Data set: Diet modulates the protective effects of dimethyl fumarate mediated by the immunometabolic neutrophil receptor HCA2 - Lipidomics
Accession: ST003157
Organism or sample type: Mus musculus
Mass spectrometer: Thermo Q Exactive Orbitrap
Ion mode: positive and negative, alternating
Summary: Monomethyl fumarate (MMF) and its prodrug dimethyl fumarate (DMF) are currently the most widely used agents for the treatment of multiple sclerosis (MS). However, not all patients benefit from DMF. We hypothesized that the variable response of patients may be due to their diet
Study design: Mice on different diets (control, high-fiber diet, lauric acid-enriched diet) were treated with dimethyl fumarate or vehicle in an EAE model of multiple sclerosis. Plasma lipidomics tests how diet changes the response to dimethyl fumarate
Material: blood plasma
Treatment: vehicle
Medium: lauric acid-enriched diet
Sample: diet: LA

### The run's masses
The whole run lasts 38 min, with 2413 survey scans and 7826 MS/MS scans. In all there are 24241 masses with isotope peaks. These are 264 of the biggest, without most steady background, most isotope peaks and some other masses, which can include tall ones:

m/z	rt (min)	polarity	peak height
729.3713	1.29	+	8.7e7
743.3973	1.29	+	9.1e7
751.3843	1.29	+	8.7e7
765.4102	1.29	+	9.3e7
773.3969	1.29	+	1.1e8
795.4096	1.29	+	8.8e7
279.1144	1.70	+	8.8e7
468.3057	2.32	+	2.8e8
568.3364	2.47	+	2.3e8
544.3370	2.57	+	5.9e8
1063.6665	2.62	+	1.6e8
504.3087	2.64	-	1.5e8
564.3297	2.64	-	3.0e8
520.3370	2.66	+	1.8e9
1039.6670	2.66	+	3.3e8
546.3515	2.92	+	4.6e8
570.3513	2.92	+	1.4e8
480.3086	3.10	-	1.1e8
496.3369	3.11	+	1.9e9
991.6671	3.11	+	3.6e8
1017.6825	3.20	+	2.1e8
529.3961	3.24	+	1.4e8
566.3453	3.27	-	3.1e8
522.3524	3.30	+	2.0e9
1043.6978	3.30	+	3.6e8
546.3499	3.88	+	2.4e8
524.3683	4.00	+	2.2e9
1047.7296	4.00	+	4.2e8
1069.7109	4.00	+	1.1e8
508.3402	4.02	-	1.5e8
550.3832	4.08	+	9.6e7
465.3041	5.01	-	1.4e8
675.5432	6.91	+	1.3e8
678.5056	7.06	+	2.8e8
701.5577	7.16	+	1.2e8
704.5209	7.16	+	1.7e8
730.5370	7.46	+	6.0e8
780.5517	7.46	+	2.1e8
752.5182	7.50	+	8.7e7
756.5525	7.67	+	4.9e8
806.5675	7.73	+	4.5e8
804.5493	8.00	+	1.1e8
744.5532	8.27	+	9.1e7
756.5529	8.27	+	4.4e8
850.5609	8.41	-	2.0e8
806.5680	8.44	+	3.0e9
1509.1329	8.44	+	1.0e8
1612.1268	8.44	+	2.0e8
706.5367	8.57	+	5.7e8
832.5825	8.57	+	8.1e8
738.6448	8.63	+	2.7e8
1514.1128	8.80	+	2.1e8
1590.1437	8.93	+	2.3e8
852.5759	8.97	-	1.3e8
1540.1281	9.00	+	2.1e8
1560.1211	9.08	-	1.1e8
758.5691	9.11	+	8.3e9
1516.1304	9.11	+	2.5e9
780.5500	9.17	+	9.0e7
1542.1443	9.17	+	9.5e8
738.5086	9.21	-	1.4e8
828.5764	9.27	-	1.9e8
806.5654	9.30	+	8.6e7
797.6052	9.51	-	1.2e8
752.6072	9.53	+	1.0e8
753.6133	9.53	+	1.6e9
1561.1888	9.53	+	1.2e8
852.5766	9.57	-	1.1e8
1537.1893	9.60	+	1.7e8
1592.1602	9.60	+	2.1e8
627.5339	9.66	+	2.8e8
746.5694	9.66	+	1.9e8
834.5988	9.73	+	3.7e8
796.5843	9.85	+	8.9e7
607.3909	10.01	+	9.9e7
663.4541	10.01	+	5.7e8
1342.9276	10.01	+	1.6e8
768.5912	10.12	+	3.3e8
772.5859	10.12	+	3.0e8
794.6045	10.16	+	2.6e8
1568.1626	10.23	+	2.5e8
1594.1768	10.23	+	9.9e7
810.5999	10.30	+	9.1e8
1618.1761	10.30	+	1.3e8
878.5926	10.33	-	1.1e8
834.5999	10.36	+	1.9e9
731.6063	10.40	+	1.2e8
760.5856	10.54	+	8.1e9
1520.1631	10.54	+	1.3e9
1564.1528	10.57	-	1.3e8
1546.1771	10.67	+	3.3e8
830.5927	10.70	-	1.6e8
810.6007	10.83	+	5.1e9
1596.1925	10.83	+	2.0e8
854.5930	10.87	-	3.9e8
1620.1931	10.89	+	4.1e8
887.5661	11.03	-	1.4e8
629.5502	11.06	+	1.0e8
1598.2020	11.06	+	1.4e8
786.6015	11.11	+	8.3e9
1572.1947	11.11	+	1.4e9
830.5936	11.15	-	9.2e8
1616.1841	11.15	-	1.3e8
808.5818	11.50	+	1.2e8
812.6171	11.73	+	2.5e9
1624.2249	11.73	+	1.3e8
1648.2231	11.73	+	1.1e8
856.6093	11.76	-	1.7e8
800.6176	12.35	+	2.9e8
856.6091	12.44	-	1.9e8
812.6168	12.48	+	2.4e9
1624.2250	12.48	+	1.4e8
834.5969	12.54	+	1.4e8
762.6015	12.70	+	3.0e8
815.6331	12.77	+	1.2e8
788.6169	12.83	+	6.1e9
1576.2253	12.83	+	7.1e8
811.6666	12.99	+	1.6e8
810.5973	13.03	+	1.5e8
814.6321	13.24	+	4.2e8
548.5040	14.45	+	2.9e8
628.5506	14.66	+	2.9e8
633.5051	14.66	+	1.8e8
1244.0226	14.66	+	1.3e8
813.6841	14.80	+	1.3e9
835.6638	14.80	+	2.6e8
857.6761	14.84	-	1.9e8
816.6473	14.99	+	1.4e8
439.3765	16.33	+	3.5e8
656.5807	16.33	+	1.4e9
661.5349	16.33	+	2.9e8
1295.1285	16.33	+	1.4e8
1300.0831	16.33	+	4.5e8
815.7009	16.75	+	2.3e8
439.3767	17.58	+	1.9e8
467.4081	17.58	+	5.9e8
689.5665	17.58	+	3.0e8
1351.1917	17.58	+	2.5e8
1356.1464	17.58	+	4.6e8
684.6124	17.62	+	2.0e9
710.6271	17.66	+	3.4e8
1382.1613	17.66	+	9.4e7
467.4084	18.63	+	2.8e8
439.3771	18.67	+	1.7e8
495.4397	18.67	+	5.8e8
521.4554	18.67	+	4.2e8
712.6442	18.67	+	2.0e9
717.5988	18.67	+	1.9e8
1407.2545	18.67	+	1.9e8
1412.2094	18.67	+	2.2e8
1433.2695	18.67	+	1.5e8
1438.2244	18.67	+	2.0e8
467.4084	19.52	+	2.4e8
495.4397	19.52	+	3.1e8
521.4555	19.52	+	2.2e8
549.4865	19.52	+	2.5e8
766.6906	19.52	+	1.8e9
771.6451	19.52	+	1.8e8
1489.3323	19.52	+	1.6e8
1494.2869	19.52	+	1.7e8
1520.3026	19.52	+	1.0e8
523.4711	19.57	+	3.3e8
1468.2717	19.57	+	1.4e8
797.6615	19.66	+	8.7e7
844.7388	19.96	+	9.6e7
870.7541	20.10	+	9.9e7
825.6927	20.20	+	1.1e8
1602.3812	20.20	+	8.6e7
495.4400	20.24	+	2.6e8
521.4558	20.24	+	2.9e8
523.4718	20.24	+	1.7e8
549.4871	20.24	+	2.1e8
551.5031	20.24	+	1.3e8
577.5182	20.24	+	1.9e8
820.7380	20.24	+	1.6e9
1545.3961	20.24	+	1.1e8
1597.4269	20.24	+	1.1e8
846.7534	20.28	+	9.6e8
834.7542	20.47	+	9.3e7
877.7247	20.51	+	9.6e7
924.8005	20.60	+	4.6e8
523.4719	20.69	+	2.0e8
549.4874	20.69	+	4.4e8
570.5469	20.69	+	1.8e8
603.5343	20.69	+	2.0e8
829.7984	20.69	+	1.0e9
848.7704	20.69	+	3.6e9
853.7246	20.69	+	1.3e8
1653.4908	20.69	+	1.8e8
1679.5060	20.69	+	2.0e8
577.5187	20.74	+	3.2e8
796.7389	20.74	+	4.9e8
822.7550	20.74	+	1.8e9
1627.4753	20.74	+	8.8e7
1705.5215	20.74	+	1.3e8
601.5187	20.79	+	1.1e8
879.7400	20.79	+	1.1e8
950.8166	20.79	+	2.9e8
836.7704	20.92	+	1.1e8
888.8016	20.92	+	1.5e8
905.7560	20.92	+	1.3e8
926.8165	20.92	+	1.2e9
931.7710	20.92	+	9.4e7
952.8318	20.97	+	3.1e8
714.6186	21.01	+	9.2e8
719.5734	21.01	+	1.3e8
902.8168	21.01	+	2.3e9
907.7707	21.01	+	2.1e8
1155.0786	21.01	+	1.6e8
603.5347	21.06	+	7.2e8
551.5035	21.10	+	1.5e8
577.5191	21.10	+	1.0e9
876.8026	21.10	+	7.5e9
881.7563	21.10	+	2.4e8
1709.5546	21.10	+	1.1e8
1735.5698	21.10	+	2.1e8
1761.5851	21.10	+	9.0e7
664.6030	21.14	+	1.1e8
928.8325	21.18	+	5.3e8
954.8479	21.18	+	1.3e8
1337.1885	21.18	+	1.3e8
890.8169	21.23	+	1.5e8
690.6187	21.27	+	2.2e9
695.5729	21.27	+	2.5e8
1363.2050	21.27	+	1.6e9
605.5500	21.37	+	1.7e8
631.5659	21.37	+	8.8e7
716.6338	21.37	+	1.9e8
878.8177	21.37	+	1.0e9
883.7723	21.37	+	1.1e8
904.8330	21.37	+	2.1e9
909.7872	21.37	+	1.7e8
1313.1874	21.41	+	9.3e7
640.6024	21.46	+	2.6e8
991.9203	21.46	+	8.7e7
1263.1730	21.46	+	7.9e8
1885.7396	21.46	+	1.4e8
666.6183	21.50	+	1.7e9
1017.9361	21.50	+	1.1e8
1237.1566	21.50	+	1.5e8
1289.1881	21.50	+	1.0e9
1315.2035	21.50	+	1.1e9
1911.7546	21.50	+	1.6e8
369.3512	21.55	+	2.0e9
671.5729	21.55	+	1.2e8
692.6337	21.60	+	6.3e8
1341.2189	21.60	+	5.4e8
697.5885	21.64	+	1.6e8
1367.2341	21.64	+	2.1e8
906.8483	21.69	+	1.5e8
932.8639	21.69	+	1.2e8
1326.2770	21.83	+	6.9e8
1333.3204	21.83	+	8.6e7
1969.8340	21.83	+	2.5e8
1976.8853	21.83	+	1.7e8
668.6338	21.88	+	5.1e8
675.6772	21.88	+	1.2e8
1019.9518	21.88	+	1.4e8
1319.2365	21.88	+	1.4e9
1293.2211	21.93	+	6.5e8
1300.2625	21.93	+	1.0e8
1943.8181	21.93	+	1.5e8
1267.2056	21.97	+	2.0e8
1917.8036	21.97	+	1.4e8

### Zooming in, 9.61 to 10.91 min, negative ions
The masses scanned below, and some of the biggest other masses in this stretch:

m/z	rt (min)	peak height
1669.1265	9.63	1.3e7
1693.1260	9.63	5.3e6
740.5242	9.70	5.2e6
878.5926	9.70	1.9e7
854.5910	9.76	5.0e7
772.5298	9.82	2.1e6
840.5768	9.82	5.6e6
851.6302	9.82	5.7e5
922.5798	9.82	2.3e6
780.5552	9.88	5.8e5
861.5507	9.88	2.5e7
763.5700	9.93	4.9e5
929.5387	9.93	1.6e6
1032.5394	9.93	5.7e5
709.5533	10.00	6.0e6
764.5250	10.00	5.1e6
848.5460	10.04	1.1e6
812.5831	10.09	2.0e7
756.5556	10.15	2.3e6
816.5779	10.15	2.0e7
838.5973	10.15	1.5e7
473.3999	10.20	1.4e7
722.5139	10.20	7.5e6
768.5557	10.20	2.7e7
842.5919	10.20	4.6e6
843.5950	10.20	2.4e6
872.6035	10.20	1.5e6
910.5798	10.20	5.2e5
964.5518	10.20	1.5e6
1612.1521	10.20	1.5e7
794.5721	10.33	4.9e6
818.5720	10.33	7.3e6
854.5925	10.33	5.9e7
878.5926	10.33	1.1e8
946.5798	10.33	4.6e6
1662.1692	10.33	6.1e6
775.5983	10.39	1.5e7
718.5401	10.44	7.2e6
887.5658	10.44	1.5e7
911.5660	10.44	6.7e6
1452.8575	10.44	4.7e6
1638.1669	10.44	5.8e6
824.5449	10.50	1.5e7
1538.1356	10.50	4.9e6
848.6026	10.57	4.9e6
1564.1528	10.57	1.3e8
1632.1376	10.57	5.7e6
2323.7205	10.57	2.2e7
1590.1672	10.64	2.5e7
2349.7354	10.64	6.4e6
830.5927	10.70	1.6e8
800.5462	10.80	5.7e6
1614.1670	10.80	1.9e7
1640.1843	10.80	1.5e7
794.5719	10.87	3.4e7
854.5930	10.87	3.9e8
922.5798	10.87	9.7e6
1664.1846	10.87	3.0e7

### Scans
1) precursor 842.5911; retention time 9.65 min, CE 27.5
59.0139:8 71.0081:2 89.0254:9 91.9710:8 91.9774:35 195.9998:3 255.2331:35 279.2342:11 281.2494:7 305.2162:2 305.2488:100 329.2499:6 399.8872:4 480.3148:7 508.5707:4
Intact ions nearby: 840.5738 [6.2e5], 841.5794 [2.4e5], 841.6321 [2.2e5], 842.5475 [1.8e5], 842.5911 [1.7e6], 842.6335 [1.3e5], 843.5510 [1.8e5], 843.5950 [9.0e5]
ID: Ion formula C46H85NO10P-; adduct and structure open. Estimated probability 0.97. Class: Glycerophospholipids.
Annotated peaks: 59.0139: C2H3O2- | 89.0254: C3H5O3- | 255.2331: C16H31O2- | 279.2342: C18H31O2- | 281.2494: C18H33O2- | 305.2488: C20H33O2- | 329.2499: C22H33O2- | 480.3148: C23H47NO7P-

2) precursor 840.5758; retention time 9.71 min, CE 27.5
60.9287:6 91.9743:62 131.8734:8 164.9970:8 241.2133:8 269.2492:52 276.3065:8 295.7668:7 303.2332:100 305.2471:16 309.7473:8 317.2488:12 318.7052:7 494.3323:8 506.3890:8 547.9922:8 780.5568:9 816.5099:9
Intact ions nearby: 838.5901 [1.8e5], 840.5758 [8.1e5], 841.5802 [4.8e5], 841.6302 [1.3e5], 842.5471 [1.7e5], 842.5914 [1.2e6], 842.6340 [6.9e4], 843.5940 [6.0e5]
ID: [M+HCOO]- of PC 17:0_20:4, C45H82NO8P (rule-based lipid annotation).
Annotated peaks: 164.9970: C4H6O5P- | 269.2492: C17H33O2- | 303.2332: C20H31O2- | 305.2471: C20H33O2- | 317.2488: C21H33O2- | 506.3890: C30H52NO5- | 780.5568: C44H79NO8P-

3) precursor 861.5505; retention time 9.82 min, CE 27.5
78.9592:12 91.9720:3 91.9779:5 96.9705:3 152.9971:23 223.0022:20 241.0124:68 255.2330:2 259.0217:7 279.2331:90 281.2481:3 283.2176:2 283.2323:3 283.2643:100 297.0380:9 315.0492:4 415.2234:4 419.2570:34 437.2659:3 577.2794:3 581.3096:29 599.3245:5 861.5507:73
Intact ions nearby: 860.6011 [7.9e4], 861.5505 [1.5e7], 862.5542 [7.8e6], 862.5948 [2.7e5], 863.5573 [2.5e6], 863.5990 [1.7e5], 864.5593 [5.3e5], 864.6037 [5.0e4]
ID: Lipid: PI 18:0_18:2 (C45H83O13P, [M-H]-).
Annotated peaks: 78.9592: O3P- | 152.9971: C3H6O5P- | 223.0022: C6H8O7P- | 241.0124: C6H10O8P- | 279.2331: C18H31O2- | 283.2643: C18H35O2- | 315.0492: C9H16O10P- | 581.3096: C27H50O11P- | 599.3245: C27H52O12P- | 861.5507: C45H82O13P- (precursor)

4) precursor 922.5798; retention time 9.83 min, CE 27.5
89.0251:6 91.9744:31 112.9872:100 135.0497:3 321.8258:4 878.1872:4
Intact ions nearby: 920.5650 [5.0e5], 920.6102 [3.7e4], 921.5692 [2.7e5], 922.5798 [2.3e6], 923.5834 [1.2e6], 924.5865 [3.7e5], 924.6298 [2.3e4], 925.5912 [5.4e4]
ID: Ion formula C48H86NNaO12P-; adduct and structure open. Another ion of the same compound would help confirm this. Estimated probability 0.96.
Annotated peaks: 89.0251: C3H5O3-

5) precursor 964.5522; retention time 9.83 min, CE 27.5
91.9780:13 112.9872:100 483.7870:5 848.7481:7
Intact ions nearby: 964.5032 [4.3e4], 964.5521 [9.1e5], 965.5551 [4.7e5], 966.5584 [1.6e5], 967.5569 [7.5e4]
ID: Ion formula probably C49H82F3NO12P-. Another ion of the same compound would help confirm this. Estimated probability 0.76.

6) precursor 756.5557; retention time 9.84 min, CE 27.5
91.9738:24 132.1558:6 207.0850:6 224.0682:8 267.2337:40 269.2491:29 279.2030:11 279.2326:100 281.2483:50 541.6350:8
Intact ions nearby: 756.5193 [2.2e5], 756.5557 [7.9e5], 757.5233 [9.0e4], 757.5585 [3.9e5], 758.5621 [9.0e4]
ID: C42H79NO8P-; most likely C42H80NO8P as [M-H]-. No structure assigned. Estimated probability 0.97. Class: Glycerophospholipids.
Annotated peaks: 224.0682: C7H15NO5P- | 267.2337: C17H31O2- | 269.2491: C17H33O2- | 279.2326: C18H31O2- | 281.2483: C18H33O2-

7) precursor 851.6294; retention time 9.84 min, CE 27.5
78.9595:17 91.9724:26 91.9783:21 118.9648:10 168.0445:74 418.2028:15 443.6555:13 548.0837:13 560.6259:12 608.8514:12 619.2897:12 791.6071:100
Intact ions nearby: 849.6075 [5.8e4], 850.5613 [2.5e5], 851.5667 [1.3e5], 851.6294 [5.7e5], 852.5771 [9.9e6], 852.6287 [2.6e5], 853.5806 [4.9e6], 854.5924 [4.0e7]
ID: A weak lead: SM 42:5;O2, C47H87N2O6P, [M+HCOO]-. Estimated probability 0.61.
Annotated peaks: 78.9595: O3P- | 168.0445: C4H11NO4P- | 791.6071: C46H84N2O6P-

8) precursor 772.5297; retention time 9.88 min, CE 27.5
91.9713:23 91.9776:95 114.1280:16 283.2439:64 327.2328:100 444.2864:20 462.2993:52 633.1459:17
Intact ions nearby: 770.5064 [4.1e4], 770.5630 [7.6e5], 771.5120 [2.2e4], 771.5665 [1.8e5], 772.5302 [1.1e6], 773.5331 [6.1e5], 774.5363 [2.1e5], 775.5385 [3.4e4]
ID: Likely the lipid PE O-40:8 (C45H76NO7P, [M-H]-). Estimated probability 0.83.
Annotated peaks: 114.1280: C7H16N- | 283.2439: C21H31- | 444.2864: C23H43NO5P-

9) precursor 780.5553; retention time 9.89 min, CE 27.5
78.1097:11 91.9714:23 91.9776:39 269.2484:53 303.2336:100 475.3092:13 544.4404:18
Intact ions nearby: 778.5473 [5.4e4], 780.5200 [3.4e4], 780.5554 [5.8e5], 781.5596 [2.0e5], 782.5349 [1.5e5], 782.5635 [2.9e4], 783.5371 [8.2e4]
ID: C44H79NO8P-; most likely C44H80NO8P as [M-H]-. No structure assigned. Estimated probability 0.78. Class: Glycerophospholipids.
Candidates for C44H80NO8P [M-H]-, with the chance of each: 12% CCCCCC=CCC=CCC=CCC=CCCCC(=O)OC(COC(=O)CCCCCCCCCCCCCCCC)COP(=O)(O)OCCN(C)C (in silico) | 4% CCCCCC=CCC=CCC=CCC=CCCCC(=O)OCC(COP(=O)(O)OCCN(C)C)OC(=O)CCCCCCCCCCCCCCCC (in silico) | 84% none of these
Annotated peaks: 269.2484: C17H33O2- | 303.2336: C20H31O2- | 544.4404: C34H58NO4-

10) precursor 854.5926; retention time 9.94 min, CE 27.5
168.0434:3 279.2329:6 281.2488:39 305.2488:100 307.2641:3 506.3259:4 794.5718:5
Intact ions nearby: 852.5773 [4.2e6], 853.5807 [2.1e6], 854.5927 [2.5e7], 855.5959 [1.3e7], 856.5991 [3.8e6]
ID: [M+HCOO]- of PC 18:1_20:3, C46H84NO8P (rule-based lipid annotation).
Annotated peaks: 279.2329: C18H31O2- | 281.2488: C18H33O2- | 305.2488: C20H33O2- | 506.3259: C25H49NO7P- | 794.5718: C45H81NO8P-

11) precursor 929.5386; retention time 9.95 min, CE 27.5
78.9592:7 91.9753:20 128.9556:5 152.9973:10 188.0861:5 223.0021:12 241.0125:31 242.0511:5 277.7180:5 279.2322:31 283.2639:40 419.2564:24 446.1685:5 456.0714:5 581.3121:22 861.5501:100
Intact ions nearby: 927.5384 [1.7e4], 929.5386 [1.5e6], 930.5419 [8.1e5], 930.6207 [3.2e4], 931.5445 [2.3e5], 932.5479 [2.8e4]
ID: Elutes with scan 3, and the two masses fit one molecule, C45H83O13P, as [M-H]- there and [M-H+HCOONa]- here. Without that clue: Ion formula probably C48H82O15P-. A better scan would help confirm this. Estimated probability 0.70.
Annotated peaks: 78.9592: O3P- | 152.9973: C3H6O5P- | 223.0021: C6H8O7P- | 241.0125: C6H10O8P- | 279.2322: C18H31O2- | 283.2639: C18H35O2- | 419.2564: C21H40O6P- | 581.3121: C27H50O11P-

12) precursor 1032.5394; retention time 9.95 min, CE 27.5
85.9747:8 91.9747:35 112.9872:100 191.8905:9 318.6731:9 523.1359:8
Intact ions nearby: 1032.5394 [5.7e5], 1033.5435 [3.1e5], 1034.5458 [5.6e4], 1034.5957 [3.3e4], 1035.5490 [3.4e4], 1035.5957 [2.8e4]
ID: Tentatively Tomatine, CC1CCC2(NC1)OC1CC3C4CCC5CC(OC6OC(CO)C(OC7OC(CO)C(O)C(OC8OCC(O)C(O)C8O)C7OC7OC(CO)C(O)C(O)C7O)C(O)C6O)CCC5(C)C4CCC3(C)C1C2C or a related isomer (C50H83NO21, [M-H]-). Estimated probability 0.67.
Candidates for C50H83NO21 [M-H]-, with the chance of each: 49% Tomatine, CC1CCC2(NC1)OC1CC3C4CCC5CC(OC6OC(CO)C(OC7OC(CO)C(O)C(OC8OCC(O)C(O)C8O)C7OC7OC(CO)C(O)C(O)C7O)C(O)C6O)CCC5(C)C4CCC3(C)C1C2C | 51% none of these
Annotated peaks: 112.9872: C4HO4-

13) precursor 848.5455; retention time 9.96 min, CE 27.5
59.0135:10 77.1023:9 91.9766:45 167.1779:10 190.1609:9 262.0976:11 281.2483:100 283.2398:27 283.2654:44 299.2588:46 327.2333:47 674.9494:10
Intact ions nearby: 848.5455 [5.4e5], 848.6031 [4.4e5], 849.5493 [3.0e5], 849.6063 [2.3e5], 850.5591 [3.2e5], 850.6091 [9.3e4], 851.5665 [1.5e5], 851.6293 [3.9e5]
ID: A weak lead: PC 38:7, C46H78NO8P, [M+HCOO]-. A better scan would help confirm this. Estimated probability 0.67.
Annotated peaks: 59.0135: C2H3O2- | 190.1609: C13H20N- | 281.2483: C18H33O2- | 283.2654: C18H35O2- | 299.2588: C18H35O3-

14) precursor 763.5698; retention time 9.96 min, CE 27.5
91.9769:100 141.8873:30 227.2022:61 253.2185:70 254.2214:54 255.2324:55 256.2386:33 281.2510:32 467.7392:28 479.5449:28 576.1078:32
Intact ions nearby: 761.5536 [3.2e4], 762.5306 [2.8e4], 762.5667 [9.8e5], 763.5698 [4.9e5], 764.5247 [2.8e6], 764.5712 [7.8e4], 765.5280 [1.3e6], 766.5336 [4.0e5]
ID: Ion formula C41H81NO9P-; adduct and structure open. The selected precursor is its M+1 isotope peak.

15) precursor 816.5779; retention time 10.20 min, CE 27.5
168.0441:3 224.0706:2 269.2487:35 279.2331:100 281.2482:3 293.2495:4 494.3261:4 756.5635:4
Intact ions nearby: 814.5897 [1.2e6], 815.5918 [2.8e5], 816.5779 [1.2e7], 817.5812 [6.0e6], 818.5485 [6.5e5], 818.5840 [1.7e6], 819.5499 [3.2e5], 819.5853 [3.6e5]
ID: [M+HCOO]- of PC 17:0_18:2, C43H82NO8P (rule-based lipid annotation).
Annotated peaks: 269.2487: C17H33O2- | 279.2331: C18H31O2-

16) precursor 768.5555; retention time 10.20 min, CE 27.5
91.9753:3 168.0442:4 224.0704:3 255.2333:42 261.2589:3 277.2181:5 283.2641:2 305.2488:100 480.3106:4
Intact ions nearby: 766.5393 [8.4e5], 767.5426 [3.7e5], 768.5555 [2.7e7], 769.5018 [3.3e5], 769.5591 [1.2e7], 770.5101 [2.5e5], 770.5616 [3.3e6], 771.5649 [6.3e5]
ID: C43H79NO8P-; most likely C43H80NO8P as [M-H]-. No structure assigned. Estimated probability 0.99. Class: Glycerophospholipids.
Candidates for C43H80NO8P [M-H]-, with the chance of each: 28% PE-NMe2(16:0/20:3(5Z,8Z,11Z)), CCCCCCCCC=CCC=CCC=CCCCC(=O)OC(COC(=O)CCCCCCCCCCCCCCC)COP(=O)(O)OCCN(C)C | 12% PE-NMe2(20:3(8Z,11Z,14Z)/16:0), CCCCCC=CCC=CCC=CCCCCCCC(=O)OCC(COP(=O)(O)OCCN(C)C)OC(=O)CCCCCCCCCCCCCCC | 4% PE-NMe2(18:3(6Z,9Z,12Z)/18:0), CCCCCC=CCC=CCC=CCCCCC(=O)OCC(COP(=O)(O)OCCN(C)C)OC(=O)CCCCCCCCCCCCCCCCC | 56% none of these
Annotated peaks: 168.0442: C4H11NO4P- | 255.2333: C16H31O2- | 277.2181: C18H29O2- | 305.2488: C20H33O2-

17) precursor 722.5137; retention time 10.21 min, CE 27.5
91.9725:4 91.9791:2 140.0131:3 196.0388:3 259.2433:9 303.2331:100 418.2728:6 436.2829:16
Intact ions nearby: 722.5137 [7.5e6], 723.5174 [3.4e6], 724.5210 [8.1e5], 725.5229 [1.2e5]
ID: C41H73NO7P-; most likely C41H74NO7P as [M-H]-. No structure assigned. Estimated probability 0.99. Class: Glycerophospholipids.
Annotated peaks: 259.2433: C19H31- | 303.2331: C20H31O2- | 418.2728: C21H41NO5P- | 436.2829: C21H43NO6P-

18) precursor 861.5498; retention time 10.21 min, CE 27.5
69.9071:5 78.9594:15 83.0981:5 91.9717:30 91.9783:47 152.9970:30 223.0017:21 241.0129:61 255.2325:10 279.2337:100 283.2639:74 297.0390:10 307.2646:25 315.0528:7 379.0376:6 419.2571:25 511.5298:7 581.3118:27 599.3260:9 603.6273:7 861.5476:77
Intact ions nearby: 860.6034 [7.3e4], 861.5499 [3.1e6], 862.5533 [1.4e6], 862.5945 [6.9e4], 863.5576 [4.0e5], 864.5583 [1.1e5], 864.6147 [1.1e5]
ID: [M-H]- of PI 18:0_18:2, C45H83O13P (rule-based lipid annotation).
Annotated peaks: 78.9594: O3P- | 152.9970: C3H6O5P- | 223.0017: C6H8O7P- | 241.0129: C6H10O8P- | 255.2325: C16H31O2- | 279.2337: C18H31O2- | 283.2639: C18H35O2- | 307.2646: C20H35O2- | 315.0528: C16H11O7- | 511.5298: C37H67- | 581.3118: C27H50O11P- | 599.3260: C27H52O12P- | 861.5476: C45H82O13P- (precursor)

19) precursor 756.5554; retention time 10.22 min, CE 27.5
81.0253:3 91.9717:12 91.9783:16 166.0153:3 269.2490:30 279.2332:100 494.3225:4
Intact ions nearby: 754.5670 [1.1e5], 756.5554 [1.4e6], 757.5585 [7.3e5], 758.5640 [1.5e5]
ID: C42H79NO8P-; most likely C42H80NO8P as [M-H]-. No structure assigned. Estimated probability 0.98. Class: Glycerophospholipids.
Annotated peaks: 269.2490: C17H33O2- | 279.2332: C18H31O2-

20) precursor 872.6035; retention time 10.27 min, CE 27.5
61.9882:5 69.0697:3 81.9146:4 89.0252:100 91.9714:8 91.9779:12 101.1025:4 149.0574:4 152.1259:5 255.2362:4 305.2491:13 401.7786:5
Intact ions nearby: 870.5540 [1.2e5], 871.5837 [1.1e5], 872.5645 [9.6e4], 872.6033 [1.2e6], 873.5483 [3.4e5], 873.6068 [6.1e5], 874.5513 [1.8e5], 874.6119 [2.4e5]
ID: Ion formula probably C47H87NO11P-. Another ion of the same compound would help confirm this. Estimated probability 0.82.
Annotated peaks: 89.0252: C3H5O3- | 305.2491: C20H33O2-

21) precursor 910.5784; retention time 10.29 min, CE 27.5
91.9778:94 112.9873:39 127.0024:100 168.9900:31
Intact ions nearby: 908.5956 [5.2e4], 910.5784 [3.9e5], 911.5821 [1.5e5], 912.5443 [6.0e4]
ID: Ion formula probably C47H86NNaO12P-. Another ion of the same compound would help confirm this. Estimated probability 0.79.
Annotated peaks: 127.0024: C3H4NaO4-

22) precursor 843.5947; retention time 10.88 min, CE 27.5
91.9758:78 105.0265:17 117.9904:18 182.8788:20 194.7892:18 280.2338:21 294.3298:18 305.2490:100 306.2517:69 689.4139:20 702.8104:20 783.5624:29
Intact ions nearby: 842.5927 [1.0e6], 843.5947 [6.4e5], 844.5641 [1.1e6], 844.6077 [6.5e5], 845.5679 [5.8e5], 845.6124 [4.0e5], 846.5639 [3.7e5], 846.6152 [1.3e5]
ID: Ion formula probably C46H85NO10P-.

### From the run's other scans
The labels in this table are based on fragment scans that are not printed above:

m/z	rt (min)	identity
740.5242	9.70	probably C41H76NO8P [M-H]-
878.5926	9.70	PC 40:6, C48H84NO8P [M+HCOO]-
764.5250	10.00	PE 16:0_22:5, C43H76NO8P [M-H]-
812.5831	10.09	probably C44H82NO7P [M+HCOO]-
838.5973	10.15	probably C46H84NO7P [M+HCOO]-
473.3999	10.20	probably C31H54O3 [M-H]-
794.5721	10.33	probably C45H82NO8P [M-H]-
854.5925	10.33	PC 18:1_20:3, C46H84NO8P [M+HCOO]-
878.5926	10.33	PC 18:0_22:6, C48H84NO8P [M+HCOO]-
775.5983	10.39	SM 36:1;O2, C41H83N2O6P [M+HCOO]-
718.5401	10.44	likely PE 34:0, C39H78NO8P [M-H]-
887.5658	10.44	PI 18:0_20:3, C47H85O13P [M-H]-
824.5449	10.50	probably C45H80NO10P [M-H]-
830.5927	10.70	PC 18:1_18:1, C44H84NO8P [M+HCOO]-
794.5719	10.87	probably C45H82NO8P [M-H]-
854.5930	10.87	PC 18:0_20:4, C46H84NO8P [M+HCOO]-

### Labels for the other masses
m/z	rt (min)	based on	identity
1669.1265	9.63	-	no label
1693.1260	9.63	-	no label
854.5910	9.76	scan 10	PC 18:1_20:3, C46H84NO8P [M+HCOO]-
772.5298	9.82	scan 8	likely PE O-40:8, C45H76NO7P [M-H]-
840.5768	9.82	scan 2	PC 17:0_20:4, C45H82NO8P [M+HCOO]-
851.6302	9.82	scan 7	tentatively SM 42:5;O2, C47H87N2O6P [M+HCOO]-
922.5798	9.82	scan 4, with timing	probably [M+HCOO+HCOONa]- of the molecule that gives 854.5910 (PC 18:1_20:3)
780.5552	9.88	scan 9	probably C44H80NO8P [M-H]-
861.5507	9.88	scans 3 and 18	PI 18:0_18:2, C45H83O13P [M-H]-
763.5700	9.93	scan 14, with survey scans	probably an isotope peak of 762.5666
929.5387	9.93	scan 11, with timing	tentatively C48H82O15P-, though it may just be [M-H+HCOONa]- of the molecule that gives 861.5507 (PI 18:0_18:2)
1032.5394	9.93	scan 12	tentatively Tomatine or an isomer, C50H83NO21 [M-H]-
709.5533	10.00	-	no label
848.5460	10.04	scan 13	tentatively PC 38:7, C46H78NO8P [M+HCOO]-
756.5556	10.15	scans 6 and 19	probably C42H80NO8P [M-H]-
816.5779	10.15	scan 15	PC 17:0_18:2, C43H82NO8P [M+HCOO]-
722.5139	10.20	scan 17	probably C41H74NO7P [M-H]-
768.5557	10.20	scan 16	probably C43H80NO8P [M-H]-
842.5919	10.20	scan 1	C46H85NO10P-
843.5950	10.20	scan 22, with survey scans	probably an isotope peak of 842.5919
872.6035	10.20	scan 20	tentatively C47H87NO11P-
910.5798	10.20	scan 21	tentatively C47H86NNaO12P-
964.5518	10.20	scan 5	tentatively C49H82F3NO12P-
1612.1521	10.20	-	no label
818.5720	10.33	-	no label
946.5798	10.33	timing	probably [M+HCOO+HCOONa]- of the molecule that gives 878.5926 (PC 18:0_22:6)
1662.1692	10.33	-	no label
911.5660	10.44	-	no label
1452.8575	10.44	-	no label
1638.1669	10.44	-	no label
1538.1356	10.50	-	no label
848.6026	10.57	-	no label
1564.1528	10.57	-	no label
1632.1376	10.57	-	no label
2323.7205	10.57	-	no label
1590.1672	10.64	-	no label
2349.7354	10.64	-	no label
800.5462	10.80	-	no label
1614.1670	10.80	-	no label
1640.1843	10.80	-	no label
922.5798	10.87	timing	probably [M+HCOO+HCOONa]- of the molecule that gives 854.5930 (PC 18:0_20:4)
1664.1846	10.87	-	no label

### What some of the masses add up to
- At 9.76 min, 2 masses probably come from one molecule, PC 18:1_20:3 (C46H84NO8P): 854.5910 [M+HCOO]- and 922.5798 [M+HCOO+HCOONa]-.
- At 10.33 min, 2 masses probably come from one molecule, PC 18:0_22:6 (C48H84NO8P): 878.5926 [M+HCOO]- and 946.5798 [M+HCOO+HCOONa]-.
- At 10.87 min, 2 masses probably come from one molecule, PC 18:0_20:4 (C46H84NO8P): 854.5930 [M+HCOO]- and 922.5798 [M+HCOO+HCOONa]-.